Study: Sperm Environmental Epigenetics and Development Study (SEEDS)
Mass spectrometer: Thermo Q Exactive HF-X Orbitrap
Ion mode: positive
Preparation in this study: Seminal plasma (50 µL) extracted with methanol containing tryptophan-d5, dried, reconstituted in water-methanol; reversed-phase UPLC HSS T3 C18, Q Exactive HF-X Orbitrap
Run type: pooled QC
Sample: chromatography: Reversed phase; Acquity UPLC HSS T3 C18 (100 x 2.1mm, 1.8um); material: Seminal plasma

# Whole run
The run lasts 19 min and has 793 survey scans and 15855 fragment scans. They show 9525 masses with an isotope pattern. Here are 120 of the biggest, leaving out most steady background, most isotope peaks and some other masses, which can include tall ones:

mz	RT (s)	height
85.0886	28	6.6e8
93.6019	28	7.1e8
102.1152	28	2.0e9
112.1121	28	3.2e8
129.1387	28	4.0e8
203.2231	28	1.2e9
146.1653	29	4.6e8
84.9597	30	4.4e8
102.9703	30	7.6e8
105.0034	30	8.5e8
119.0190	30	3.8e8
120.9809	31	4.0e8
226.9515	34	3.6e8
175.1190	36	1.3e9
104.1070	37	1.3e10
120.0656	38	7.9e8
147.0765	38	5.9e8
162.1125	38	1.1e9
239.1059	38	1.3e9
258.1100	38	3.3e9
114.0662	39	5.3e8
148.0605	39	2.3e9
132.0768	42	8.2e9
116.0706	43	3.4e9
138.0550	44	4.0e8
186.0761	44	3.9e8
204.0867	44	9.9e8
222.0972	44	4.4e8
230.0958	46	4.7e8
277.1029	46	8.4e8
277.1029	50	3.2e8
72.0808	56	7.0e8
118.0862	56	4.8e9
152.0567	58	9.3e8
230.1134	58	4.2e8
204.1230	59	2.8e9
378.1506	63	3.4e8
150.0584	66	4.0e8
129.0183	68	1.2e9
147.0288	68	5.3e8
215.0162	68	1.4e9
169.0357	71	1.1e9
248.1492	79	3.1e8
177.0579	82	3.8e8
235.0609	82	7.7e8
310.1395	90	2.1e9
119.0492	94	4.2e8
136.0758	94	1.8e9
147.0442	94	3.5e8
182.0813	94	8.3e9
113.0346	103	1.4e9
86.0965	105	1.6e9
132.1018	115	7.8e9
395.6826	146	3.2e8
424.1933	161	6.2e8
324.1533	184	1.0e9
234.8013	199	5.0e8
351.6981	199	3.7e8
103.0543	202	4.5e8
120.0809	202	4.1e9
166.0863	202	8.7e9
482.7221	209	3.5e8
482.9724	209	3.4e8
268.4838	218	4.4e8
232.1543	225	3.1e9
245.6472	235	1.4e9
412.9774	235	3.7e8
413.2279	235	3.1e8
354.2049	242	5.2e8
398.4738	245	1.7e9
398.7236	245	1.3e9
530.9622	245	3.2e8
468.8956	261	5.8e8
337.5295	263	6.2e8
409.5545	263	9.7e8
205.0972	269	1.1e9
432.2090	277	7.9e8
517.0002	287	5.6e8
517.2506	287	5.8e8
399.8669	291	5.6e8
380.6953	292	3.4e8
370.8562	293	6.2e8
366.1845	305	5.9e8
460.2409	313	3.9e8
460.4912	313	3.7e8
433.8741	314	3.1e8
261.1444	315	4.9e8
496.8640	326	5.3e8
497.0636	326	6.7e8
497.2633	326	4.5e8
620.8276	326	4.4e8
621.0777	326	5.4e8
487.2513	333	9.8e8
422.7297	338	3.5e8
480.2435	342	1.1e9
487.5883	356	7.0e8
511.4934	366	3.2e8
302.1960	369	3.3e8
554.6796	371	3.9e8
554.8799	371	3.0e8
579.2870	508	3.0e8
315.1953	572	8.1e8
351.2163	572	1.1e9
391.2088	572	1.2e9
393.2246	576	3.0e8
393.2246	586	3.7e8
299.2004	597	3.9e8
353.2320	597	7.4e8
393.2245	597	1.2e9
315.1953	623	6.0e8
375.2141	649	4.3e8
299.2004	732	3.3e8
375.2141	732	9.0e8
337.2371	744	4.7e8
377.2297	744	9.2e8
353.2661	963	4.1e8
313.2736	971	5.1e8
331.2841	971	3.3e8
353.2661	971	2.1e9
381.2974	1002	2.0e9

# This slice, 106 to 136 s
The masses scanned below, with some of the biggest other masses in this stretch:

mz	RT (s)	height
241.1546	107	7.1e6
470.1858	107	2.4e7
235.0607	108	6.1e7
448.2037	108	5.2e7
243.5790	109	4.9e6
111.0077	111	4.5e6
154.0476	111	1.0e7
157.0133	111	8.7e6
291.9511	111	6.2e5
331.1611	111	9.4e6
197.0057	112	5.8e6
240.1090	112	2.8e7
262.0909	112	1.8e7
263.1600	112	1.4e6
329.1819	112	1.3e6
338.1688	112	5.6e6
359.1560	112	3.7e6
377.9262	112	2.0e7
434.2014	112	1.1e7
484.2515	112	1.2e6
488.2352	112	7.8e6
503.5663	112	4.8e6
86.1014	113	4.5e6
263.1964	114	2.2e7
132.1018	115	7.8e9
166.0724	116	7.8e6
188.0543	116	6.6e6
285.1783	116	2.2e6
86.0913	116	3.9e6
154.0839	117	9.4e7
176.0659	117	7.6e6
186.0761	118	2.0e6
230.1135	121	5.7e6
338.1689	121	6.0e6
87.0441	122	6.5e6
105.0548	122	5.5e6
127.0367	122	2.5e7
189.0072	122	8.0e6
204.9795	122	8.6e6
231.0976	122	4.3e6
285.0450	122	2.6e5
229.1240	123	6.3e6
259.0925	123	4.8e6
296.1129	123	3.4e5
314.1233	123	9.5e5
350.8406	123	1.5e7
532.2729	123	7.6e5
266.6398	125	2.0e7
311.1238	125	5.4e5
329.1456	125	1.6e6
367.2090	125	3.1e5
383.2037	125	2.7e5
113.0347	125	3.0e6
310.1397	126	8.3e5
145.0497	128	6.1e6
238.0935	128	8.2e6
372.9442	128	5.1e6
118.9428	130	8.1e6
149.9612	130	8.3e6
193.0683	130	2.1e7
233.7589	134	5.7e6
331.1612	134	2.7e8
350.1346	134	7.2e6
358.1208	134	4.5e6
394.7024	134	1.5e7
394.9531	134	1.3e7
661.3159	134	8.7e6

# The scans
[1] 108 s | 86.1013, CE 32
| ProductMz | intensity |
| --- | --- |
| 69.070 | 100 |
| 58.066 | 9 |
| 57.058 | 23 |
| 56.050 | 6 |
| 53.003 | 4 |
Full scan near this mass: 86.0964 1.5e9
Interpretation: Not annotated. The spectrum may be mixed.

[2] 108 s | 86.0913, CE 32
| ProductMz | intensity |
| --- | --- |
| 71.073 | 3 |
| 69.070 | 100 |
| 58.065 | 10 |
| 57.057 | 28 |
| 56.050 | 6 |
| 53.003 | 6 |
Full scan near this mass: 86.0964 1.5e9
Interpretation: No confident match or formula. The spectrum may be mixed.

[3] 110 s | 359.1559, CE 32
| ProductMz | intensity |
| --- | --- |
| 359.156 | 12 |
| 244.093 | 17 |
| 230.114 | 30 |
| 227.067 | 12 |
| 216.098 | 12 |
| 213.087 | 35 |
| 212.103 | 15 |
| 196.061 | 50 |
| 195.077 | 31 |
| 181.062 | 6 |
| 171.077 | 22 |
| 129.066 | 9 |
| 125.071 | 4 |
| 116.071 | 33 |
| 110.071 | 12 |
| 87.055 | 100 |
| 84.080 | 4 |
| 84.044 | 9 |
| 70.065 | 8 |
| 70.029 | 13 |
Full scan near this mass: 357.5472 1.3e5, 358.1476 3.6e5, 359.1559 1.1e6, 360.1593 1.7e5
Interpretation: Likely formula C14H22N4O7 ([M+H]+, ion C14H23N4O7+).
Peaks:
  m/z 70.029 C3H4NO+
  m/z 70.065 C4H8N+
  m/z 84.044 C4H6NO+
  m/z 84.080 C5H10N+
  m/z 87.055 C3H7N2O+
  m/z 110.071 C5H8N3+
  m/z 116.071 C5H10NO2+
  m/z 129.066 C5H9N2O2+
  m/z 171.077 C7H11N2O3+
  m/z 181.062 C8H9N2O3+
  m/z 195.077 C9H11N2O3+
  m/z 196.061 C9H10NO4+
  m/z 212.103 C9H14N3O3+
  m/z 213.087 C9H13N2O4+
  m/z 216.098 C8H14N3O4+
  m/z 227.067 C9H11N2O5+
  m/z 230.114 C9H16N3O4+
  m/z 244.093 C9H14N3O5+
  m/z 359.156 precursor
Possible structures for C14H22N4O7 [M+H]+ (probability):
  0.07 Glu-Asn-Pro, NC(=O)CC(NC(=O)C(N)CCC(=O)O)C(=O)N1CCCC1C(=O)O
  0.06 NC(=O)CC(NC(=O)CCC(N)C(=O)O)C(=O)N1CCCC1C(=O)O (in silico)
  0.87 not listed

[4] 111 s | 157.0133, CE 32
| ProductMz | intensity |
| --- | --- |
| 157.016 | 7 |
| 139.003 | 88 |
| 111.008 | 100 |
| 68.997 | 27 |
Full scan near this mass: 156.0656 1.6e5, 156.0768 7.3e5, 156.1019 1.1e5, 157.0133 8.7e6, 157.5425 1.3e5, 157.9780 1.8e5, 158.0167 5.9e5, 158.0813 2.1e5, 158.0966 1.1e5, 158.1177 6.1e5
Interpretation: Likely formula C6H4O5 ([M+H]+, ion C6H5O5+).
Peaks:
  m/z 68.997 C3HO2+ (C3H4O3 lost)
  m/z 111.008 C5H3O3+ (CH2O2 lost)
Possible structures (probability):
  0.10 2-hydroxy-6-oxopyran-4-carboxylic acid, O=C(O)c1cc(O)oc(=O)c1 as [M+H]+
  0.08 Citric acid, O=C(O)CC(O)(CC(=O)O)C(=O)O as [M+H-2H2O]+
  0.07 4-hydroxy-6-oxopyran-3-carboxylic acid, O=C(O)c1coc(=O)cc1O as [M+H]+
  0.75 not listed

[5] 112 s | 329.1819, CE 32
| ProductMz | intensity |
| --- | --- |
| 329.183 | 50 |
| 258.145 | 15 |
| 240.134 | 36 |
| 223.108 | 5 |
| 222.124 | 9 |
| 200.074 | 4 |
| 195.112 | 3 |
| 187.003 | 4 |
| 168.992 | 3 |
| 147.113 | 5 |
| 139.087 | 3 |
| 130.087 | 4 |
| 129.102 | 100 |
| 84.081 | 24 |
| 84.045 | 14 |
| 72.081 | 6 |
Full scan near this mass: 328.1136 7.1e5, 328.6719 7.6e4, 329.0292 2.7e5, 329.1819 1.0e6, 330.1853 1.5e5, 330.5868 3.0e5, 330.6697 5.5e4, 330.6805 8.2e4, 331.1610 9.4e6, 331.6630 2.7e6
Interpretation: Composition C14H25N4O5+; not identified further.
Peaks:
  m/z 72.081 C4H10N+
  m/z 84.045 C4H6NO+
  m/z 84.081 C5H10N+
  m/z 129.102 C6H13N2O+
  m/z 147.113 C6H15N2O2+
  m/z 222.124 C11H16N3O2+
  m/z 223.108 C11H15N2O3+
  m/z 240.134 C11H18N3O3+ (C3H7NO2 lost)
  m/z 258.145 C11H20N3O4+ (C3H5NO lost)
  m/z 329.183 precursor

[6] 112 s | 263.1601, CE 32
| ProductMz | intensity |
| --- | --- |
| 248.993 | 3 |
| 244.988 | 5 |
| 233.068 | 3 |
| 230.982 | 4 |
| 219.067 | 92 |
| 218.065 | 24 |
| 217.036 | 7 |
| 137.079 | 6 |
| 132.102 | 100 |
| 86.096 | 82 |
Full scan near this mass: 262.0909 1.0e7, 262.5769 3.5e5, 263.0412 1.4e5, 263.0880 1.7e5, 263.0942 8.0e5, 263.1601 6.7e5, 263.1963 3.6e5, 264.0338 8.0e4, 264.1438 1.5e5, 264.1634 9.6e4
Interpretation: Composition C11H23N2O5+; not identified further. Another ion of the same compound would help confirm this.
Peaks:
  m/z 86.096 C5H12N+
  m/z 132.102 C6H14NO2+

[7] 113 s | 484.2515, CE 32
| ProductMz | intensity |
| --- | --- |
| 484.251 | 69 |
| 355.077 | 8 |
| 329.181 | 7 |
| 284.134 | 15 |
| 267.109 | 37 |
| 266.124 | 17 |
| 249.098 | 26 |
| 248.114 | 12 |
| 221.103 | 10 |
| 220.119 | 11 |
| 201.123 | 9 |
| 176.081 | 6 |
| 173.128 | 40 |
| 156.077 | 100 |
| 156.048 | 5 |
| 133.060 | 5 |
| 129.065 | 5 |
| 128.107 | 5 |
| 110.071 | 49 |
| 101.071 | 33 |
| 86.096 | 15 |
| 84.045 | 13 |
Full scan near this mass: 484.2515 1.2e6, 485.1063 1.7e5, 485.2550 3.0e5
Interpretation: Likely formula C20H33N7O7 ([M+H]+, ion C20H34N7O7+). Class: Polypeptides.
Peaks:
  m/z 84.045 C4H6NO+
  m/z 86.096 C5H12N+
  m/z 101.071 C4H9N2O+
  m/z 110.071 C5H8N3+
  m/z 128.107 C7H14NO+
  m/z 133.060 C4H9N2O3+
  m/z 156.077 C6H10N3O2+
  m/z 173.128 C8H17N2O2+
  m/z 176.081 C9H10N3O+
  m/z 201.123 C9H17N2O3+
  m/z 220.119 C10H14N5O+
  m/z 267.109 C11H15N4O4+
  m/z 484.251 precursor

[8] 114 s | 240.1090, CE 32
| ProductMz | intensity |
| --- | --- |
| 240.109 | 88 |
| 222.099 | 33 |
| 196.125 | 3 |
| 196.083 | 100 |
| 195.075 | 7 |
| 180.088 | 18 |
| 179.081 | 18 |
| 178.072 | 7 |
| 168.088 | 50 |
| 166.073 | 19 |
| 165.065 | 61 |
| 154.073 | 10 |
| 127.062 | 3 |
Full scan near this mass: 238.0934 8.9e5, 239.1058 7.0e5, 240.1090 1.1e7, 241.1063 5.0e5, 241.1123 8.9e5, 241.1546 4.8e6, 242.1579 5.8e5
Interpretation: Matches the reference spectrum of Dihydrobiopterin. Formula C9H13N5O3, ion [M+H]+, structure CC(O)C(O)C1=Nc2c([nH]c(N)nc2=O)NC1. Class: Organoheterocyclic compounds / Pteridines and derivatives.
Peaks:
  m/z 127.062 C4H7N4O+
  m/z 154.073 C5H8N5O+ (C4H6O2 lost)
  m/z 165.065 C6H7N5O+•
  m/z 166.073 C6H8N5O+ (piece *C1=Nc2c([nH]c(N)nc2=O)NC1)
  m/z 168.088 C6H10N5O+ (C3H4O2 lost)
  m/z 178.072 C7H8N5O+ (C2H6O2 lost)
  m/z 180.088 C7H10N5O+ (C2H4O2 lost)
  m/z 196.083 C7H10N5O2+ (C2H4O lost)
  m/z 222.099 C9H12N5O2+ (H2O lost)
  m/z 240.109 precursor

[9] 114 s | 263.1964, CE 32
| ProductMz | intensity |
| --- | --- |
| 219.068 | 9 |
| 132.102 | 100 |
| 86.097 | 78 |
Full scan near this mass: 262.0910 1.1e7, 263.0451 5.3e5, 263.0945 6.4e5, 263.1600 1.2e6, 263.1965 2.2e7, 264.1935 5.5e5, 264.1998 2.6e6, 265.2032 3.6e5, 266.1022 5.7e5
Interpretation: Composition C12H27N2O4+; not identified further. Class: Carboxylic acids and derivatives.
Peaks:
  m/z 86.097 C5H12N+
  m/z 132.102 C6H14NO2+

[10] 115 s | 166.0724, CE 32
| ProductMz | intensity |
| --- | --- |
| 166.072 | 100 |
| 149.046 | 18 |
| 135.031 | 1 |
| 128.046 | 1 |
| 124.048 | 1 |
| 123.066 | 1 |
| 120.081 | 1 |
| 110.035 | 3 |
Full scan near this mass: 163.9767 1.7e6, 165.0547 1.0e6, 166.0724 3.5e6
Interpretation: Composition C6H8N5O+; not identified further. Class: Imidazopyrimidines. May be an in-source fragment.
Peaks:
  m/z 110.035 C4H4N3O+ (C2H4N2 lost)
  m/z 135.031 C5H3N4O+ (CH5N lost)
  m/z 149.046 C6H5N4O+ (NH3 lost)
  m/z 166.072 precursor

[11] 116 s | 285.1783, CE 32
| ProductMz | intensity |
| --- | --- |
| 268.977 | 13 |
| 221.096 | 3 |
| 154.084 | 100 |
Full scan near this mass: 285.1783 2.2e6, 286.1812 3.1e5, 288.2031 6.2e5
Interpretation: Composition C12H26N2NaO4+; not identified further. Class: Carboxylic acids and derivatives.
Peaks:
  m/z 154.084 C6H13NNaO2+

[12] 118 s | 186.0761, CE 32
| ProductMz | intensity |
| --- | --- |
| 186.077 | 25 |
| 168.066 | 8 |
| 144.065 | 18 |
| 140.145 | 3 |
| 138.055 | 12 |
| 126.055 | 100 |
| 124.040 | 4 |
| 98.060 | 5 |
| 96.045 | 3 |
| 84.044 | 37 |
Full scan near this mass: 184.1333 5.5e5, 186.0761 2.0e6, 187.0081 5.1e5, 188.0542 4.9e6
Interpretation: Composition C8H12NO4+; not identified further.
Peaks:
  m/z 84.044 C4H6NO+
  m/z 98.060 C5H8NO+ (C3H4O3 lost)
  m/z 126.055 C6H8NO2+ (C2H4O2 lost)
  m/z 138.055 C7H8NO2+ (CH4O2 lost)
  m/z 144.065 C6H10NO3+ (C2H2O lost)
  m/z 168.066 C8H10NO3+ (H2O lost)
  m/z 186.077 precursor

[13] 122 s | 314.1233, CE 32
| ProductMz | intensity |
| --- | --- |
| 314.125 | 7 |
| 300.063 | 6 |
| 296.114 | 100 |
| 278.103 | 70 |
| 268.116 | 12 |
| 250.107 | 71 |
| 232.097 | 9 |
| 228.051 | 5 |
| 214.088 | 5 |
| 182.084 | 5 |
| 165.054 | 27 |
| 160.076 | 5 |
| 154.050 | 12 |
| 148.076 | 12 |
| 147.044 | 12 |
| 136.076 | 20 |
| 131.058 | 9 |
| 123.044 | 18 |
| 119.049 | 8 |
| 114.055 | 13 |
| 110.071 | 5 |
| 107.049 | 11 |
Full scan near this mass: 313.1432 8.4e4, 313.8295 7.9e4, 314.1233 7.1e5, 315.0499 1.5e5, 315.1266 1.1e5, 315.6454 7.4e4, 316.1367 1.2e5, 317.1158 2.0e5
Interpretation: Likely formula C14H19NO7 ([M+H]+, ion C14H20NO7+). Class: Carboxylic acids and derivatives.
Peaks:
  m/z 107.049 C7H7O+
  m/z 114.055 C5H8NO2+
  m/z 119.049 C8H7O+
  m/z 123.044 C7H7O2+
  m/z 136.076 C8H10NO+
  m/z 147.044 C9H7O2+
  m/z 148.076 C9H10NO+
  m/z 154.050 C7H8NO3+
  m/z 160.076 C10H10NO+
  m/z 165.054 C9H9O3+
  m/z 228.051 C9H10NO6+ (C5H10O lost)
  m/z 232.097 C13H14NO3+
  m/z 250.107 C13H16NO4+ (CH2O2 + H2O lost)
  m/z 278.103 C14H16NO5+ (2 H2O lost)
  m/z 296.114 C14H18NO6+ (H2O lost)
  m/z 314.125 precursor
Possible structures for C14H19NO7 [M+H]+ (probability):
  0.10 O=C(O)C(Cc1ccc(O)cc1)NCC1(O)OCC(O)C1O (in silico)
  0.07 O=C(O)C(Cc1ccc(O)cc1)NCC(=O)C(O)C(O)CO (in silico)
  0.83 not listed

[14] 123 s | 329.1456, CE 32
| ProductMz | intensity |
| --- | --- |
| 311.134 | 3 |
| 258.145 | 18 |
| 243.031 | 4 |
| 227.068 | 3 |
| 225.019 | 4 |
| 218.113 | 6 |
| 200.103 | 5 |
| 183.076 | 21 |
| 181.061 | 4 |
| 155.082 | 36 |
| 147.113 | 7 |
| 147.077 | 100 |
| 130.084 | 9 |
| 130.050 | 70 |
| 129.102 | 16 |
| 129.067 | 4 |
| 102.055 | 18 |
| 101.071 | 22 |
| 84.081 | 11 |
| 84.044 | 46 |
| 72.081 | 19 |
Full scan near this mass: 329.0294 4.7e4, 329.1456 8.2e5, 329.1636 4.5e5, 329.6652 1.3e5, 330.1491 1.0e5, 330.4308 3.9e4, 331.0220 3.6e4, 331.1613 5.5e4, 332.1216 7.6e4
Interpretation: Composition C13H21N4O6+; not identified further. Class: Polypeptides.
Peaks:
  m/z 72.081 C4H10N+
  m/z 84.044 C4H6NO+
  m/z 84.081 C5H10N+
  m/z 101.071 C4H9N2O+
  m/z 102.055 C4H8NO2+
  m/z 129.102 C6H13N2O+
  m/z 130.050 C5H8NO3+
  m/z 147.077 C5H11N2O3+
  m/z 147.113 C6H15N2O2+
  m/z 155.082 C7H11N2O2+
  m/z 183.076 C8H11N2O3+
  m/z 200.103 C8H14N3O3+
  m/z 218.113 C8H16N3O4+
  m/z 258.145 C11H20N3O4+ (C2HNO2 lost)
Possible structures (probability):
  0.08 CC(NC(=O)C1CCC(=O)N1)C(=O)NC(CCC(N)=O)C(=O)O as [M+H]+ (in silico)
  0.07 Glu-Ala-Gln, CC(NC(=O)C(N)CCC(=O)O)C(=O)NC(CCC(N)=O)C(=O)O as [M+H-H2O]+
  0.85 not listed

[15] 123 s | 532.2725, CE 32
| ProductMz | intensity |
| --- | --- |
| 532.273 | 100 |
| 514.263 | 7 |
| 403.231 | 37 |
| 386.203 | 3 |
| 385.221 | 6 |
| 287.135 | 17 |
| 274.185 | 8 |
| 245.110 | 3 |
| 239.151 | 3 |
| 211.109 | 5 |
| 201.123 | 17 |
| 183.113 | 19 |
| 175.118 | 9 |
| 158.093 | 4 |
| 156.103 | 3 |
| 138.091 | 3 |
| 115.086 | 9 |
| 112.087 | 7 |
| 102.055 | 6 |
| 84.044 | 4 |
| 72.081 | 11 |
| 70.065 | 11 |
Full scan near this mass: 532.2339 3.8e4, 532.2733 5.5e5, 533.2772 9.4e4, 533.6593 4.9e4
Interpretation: Likely formula C21H37N7O9 ([M+H]+, ion C21H38N7O9+). Class: Polypeptides.
Peaks:
  m/z 70.065 C4H8N+
  m/z 72.081 C4H10N+
  m/z 84.044 C4H6NO+
  m/z 102.055 C4H8NO2+
  m/z 112.087 C5H10N3+
  m/z 115.086 C5H11N2O+
  m/z 138.091 C8H12NO+
  m/z 156.103 C8H14NO2+
  m/z 158.093 C6H12N3O2+
  m/z 175.118 C6H15N4O2+
  m/z 183.113 C9H15N2O2+
  m/z 201.123 C9H17N2O3+
  m/z 211.109 C10H15N2O3+
  m/z 239.151 C11H19N4O2+
  m/z 385.221 C16H29N6O5+
  m/z 386.203 C16H28N5O6+
  m/z 403.231 C16H31N6O6+
  m/z 514.263 C21H36N7O8+ (H2O lost)
  m/z 532.273 precursor
Possible structures for C21H37N7O9 [M+H]+ (probability):
  0.11 CC(C)C(NC(=O)C(N)CCC(=O)O)C(=O)NC(CCCNC(=N)N)C(=O)NC(CCC(=O)O)C(=O)O (in silico)
  0.89 not listed

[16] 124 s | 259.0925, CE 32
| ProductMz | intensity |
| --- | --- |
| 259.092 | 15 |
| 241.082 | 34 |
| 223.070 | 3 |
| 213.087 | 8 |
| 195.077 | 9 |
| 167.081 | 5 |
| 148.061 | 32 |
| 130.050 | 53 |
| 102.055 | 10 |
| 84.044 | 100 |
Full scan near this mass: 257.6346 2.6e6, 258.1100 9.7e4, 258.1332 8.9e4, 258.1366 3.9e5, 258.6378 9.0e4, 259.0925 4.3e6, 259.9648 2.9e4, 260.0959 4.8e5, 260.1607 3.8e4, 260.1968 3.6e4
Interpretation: Composition C10H15N2O6+; not identified further. Class: Carboxylic acids and derivatives.
Peaks:
  m/z 84.044 C4H6NO+
  m/z 102.055 C4H8NO2+
  m/z 130.050 C5H8NO3+
  m/z 148.061 C5H10NO4+
  m/z 167.081 C8H11N2O2+ (C2H4O4 lost)
  m/z 195.077 C9H11N2O3+ (CH2O2 + H2O lost)
  m/z 213.087 C9H13N2O4+ (CH2O2 lost)
  m/z 241.082 C10H13N2O5+ (H2O lost)
  m/z 259.092 precursor

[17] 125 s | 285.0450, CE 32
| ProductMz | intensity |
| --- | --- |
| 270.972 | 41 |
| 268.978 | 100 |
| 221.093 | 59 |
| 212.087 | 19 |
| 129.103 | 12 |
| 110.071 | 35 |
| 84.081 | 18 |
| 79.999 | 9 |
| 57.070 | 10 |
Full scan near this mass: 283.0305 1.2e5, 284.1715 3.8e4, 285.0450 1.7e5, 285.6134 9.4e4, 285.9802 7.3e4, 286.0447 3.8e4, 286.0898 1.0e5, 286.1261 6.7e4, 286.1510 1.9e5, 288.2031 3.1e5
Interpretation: Fragments with one fitting formula: 84.081 C5H10N+, 57.070 C4H9+.

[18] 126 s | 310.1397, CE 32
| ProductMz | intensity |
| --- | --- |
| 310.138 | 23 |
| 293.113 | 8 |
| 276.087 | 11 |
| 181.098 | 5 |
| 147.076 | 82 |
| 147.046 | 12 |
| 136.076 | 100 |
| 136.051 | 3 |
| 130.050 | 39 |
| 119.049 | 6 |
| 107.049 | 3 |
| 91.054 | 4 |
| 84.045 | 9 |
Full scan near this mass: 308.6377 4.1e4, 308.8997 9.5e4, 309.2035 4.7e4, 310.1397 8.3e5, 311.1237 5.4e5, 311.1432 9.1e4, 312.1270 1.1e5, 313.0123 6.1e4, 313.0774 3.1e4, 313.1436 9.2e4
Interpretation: [M+H]+ of C14H19N3O5; probably tyrosylglutamine, NC(=O)CCC(NC(=O)C(N)Cc1ccc(O)cc1)C(=O)O or a near isomer. Class: Carboxylic acids and derivatives.
Peaks:
  m/z 84.045 C4H6NO+
  m/z 119.049 C8H7O+
  m/z 130.050 C5H8NO3+
  m/z 136.076 C8H10NO+
  m/z 147.076 C5H11N2O3+
  m/z 181.098 C9H13N2O2+
  m/z 293.113 C14H17N2O5+ (NH3 lost)
  m/z 310.138 precursor

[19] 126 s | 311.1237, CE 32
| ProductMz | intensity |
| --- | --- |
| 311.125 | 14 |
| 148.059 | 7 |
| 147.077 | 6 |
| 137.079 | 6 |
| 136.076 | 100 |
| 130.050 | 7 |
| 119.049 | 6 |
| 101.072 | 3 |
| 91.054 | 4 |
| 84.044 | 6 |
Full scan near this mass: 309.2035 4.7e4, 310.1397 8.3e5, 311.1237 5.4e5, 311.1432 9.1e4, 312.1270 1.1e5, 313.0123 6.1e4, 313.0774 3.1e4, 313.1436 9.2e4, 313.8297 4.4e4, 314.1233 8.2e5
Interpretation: [M+H]+ of C14H18N2O6; probably tyrosylglutamic acid, NC(Cc1ccc(O)cc1)C(=O)NC(CCC(=O)O)C(=O)O or a near isomer. Class: Carboxylic acids and derivatives.
Peaks:
  m/z 84.044 C4H6NO+
  m/z 119.049 C8H7O+
  m/z 130.050 C5H8NO3+
  m/z 136.076 C8H10NO+
  m/z 147.077 C5H11N2O3+
  m/z 311.125 precursor

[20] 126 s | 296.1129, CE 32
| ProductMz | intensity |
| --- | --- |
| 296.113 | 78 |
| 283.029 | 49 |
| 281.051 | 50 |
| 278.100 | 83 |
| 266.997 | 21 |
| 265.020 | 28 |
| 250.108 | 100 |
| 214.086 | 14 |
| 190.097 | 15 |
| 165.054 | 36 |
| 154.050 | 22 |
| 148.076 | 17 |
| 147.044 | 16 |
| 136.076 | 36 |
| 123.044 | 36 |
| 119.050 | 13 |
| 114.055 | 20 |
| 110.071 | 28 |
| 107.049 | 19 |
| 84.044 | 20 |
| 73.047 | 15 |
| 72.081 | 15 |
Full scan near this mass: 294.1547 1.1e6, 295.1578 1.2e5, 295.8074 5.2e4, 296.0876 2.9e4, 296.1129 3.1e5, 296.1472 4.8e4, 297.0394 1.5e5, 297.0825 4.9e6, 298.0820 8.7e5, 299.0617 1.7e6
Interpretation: Appears at about the same time as scan 13, and the two masses fit one molecule, C14H19NO7, as [M+H]+ there and [M+H-H2O]+ here. The ion is then C14H18NO6+.
Peaks:
  m/z 72.081 C4H10N+
  m/z 84.044 C4H6NO+
  m/z 107.049 C7H7O+
  m/z 114.055 C5H8NO2+
  m/z 119.050 C8H7O+
  m/z 123.044 C7H7O2+
  m/z 136.076 C8H10NO+
  m/z 147.044 C9H7O2+
  m/z 148.076 C9H10NO+
  m/z 154.050 C7H8NO3+
  m/z 165.054 C9H9O3+
  m/z 214.086 C13H12NO2+
  m/z 250.108 C13H16NO4+ (CH2O2 lost)
  m/z 296.113 precursor

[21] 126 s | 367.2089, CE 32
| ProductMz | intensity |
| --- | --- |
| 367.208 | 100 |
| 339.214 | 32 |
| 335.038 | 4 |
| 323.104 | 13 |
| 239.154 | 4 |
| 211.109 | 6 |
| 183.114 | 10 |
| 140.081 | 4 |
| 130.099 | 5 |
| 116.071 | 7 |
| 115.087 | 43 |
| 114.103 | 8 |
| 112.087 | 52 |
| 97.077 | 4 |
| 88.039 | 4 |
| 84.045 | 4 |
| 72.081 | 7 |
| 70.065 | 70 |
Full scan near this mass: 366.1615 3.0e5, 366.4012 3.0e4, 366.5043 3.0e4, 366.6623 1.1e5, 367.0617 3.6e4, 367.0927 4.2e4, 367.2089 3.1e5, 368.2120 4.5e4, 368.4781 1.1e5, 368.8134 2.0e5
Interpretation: Best ion formula, uncertain: C16H27N6O4+.
Peaks:
  m/z 70.065 C4H8N+
  m/z 72.081 C4H10N+
  m/z 84.045 C4H6NO+
  m/z 88.039 C3H6NO2+
  m/z 112.087 C5H10N3+
  m/z 114.103 C5H12N3+
  m/z 115.087 C5H11N2O+
  m/z 116.071 C5H10NO2+
  m/z 140.081 C6H10N3O+
  m/z 339.214 C15H27N6O3+ (CO lost)
  m/z 367.208 precursor

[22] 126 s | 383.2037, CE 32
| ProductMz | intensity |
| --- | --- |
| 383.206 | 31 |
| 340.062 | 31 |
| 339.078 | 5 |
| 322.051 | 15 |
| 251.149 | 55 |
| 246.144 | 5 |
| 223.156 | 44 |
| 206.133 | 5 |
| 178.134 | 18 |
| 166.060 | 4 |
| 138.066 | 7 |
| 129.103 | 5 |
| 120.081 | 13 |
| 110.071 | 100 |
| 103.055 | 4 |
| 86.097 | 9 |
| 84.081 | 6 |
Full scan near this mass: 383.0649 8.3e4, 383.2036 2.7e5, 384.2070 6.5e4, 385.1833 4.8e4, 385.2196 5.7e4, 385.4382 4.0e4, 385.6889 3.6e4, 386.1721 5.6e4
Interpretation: Likely formula C16H26N6O5 ([M+H]+, ion C16H27N6O5+). Class: Polypeptides.
Peaks:
  m/z 84.081 C5H10N+
  m/z 86.097 C5H12N+
  m/z 110.071 C5H8N3+
  m/z 120.081 C8H10N+
  m/z 129.103 C6H13N2O+
  m/z 138.066 C6H8N3O+
  m/z 166.060 C7H8N3O2+
  m/z 178.134 C10H16N3+
  m/z 223.156 C11H19N4O+
  m/z 246.144 C10H20N3O4+
  m/z 383.206 precursor

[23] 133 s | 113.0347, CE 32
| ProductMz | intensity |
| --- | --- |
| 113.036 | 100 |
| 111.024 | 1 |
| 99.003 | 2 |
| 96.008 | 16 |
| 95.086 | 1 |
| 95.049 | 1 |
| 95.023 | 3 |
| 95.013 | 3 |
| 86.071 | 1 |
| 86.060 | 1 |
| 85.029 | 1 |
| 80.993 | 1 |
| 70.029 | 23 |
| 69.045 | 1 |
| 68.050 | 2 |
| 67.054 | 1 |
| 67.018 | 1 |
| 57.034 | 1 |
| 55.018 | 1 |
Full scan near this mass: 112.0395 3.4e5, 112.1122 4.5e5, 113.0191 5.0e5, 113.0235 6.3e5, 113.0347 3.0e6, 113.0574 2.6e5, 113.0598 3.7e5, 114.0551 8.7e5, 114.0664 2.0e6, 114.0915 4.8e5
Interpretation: Likely formula C4H4N2O2 ([M+H]+, ion C4H5N2O2+). Class: Diazines.
Peaks:
  m/z 55.018 C3H3O+ (CH2N2O lost)
  m/z 57.034 C3H5O+ (CN2O lost)
  m/z 69.045 C3H5N2+ (CO2 lost)
  m/z 70.029 C3H4NO+ (HNCO lost)
  m/z 95.023 C4H3N2O+ (H2O lost)
  m/z 96.008 C4H2NO2+ (NH3 lost)
  m/z 113.036 precursor
Possible structures for C4H4N2O2 [M+H]+ (probability):
  0.38 Uracil, O=c1cc[nH]c(=O)[nH]1
  0.62 not listed

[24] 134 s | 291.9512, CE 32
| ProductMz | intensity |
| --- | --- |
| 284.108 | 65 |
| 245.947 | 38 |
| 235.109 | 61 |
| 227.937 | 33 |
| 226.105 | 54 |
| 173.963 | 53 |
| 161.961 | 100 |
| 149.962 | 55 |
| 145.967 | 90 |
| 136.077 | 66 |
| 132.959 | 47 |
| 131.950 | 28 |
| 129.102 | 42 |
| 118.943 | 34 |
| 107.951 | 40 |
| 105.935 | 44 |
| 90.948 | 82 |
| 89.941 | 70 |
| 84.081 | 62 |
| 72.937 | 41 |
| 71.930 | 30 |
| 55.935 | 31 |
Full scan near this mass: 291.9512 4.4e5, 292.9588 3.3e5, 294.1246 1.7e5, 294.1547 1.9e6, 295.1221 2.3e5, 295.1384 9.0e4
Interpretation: Likely inorganic or metal-containing ion.

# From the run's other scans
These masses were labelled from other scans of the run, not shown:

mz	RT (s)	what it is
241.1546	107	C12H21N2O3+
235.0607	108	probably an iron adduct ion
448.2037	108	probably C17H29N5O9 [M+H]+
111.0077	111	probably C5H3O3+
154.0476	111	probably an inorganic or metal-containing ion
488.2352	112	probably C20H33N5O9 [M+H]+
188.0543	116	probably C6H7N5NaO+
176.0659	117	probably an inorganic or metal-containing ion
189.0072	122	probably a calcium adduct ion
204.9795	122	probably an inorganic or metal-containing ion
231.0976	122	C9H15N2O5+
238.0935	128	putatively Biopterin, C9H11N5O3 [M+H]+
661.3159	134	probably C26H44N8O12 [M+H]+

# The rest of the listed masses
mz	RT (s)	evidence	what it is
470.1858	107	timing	probably [M+Na]+ of the molecule that gives 448.2037 (C17H29N5O9)
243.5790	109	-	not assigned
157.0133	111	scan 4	probably C6H4O5 [M+H]+
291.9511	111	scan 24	probably an inorganic or metal-containing ion
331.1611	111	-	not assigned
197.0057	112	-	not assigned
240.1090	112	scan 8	putatively Dihydrobiopterin, C9H13N5O3 [M+H]+
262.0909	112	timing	probably [M+Na]+ of the molecule that gives 240.1090 (putatively Dihydrobiopterin)
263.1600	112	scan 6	probably C11H23N2O5+
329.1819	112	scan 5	C14H25N4O5+
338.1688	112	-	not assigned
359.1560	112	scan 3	probably C14H22N4O7 [M+H]+
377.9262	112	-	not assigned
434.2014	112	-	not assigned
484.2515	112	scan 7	probably C20H33N7O7 [M+H]+
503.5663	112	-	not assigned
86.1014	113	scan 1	not assigned
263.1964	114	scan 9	C12H27N2O4+
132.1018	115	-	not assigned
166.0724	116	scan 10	C6H8N5O+
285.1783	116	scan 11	C12H26N2NaO4+
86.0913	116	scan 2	not assigned
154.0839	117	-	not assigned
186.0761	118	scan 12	C8H12NO4+
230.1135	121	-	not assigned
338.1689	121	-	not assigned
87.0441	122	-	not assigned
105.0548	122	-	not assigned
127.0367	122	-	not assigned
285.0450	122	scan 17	not assigned
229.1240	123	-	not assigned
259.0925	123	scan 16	C10H15N2O6+
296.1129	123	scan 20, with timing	probably [M+H-H2O]+ of the molecule that gives 314.1233 (C14H19NO7)
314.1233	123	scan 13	probably C14H19NO7 [M+H]+
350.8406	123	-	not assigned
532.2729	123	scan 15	probably C21H37N7O9 [M+H]+
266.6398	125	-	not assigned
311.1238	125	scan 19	likely tyrosylglutamic acid or an isomer, C14H18N2O6 [M+H]+
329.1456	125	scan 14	C13H21N4O6+
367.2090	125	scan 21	tentatively C16H27N6O4+
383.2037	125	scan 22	probably C16H26N6O5 [M+H]+
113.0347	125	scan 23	probably C4H4N2O2 [M+H]+
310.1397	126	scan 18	likely tyrosylglutamine or an isomer, C14H19N3O5 [M+H]+
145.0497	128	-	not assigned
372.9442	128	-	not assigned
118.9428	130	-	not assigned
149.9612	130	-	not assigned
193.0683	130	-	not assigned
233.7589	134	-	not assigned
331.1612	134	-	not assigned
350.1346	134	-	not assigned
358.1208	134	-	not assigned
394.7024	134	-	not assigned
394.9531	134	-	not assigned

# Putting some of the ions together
- At 108 s, 2 masses probably come from one molecule, C17H29N5O9: 448.2037 [M+H]+ and 470.1858 [M+Na]+.
- At 112 s, 2 masses probably come from one molecule, putatively Dihydrobiopterin (C9H13N5O3): 240.1090 [M+H]+ and 262.0909 [M+Na]+.
- At 123 s, 2 masses probably come from one molecule, C14H19NO7: 314.1233 [M+H]+ and 296.1129 [M+H-H2O]+.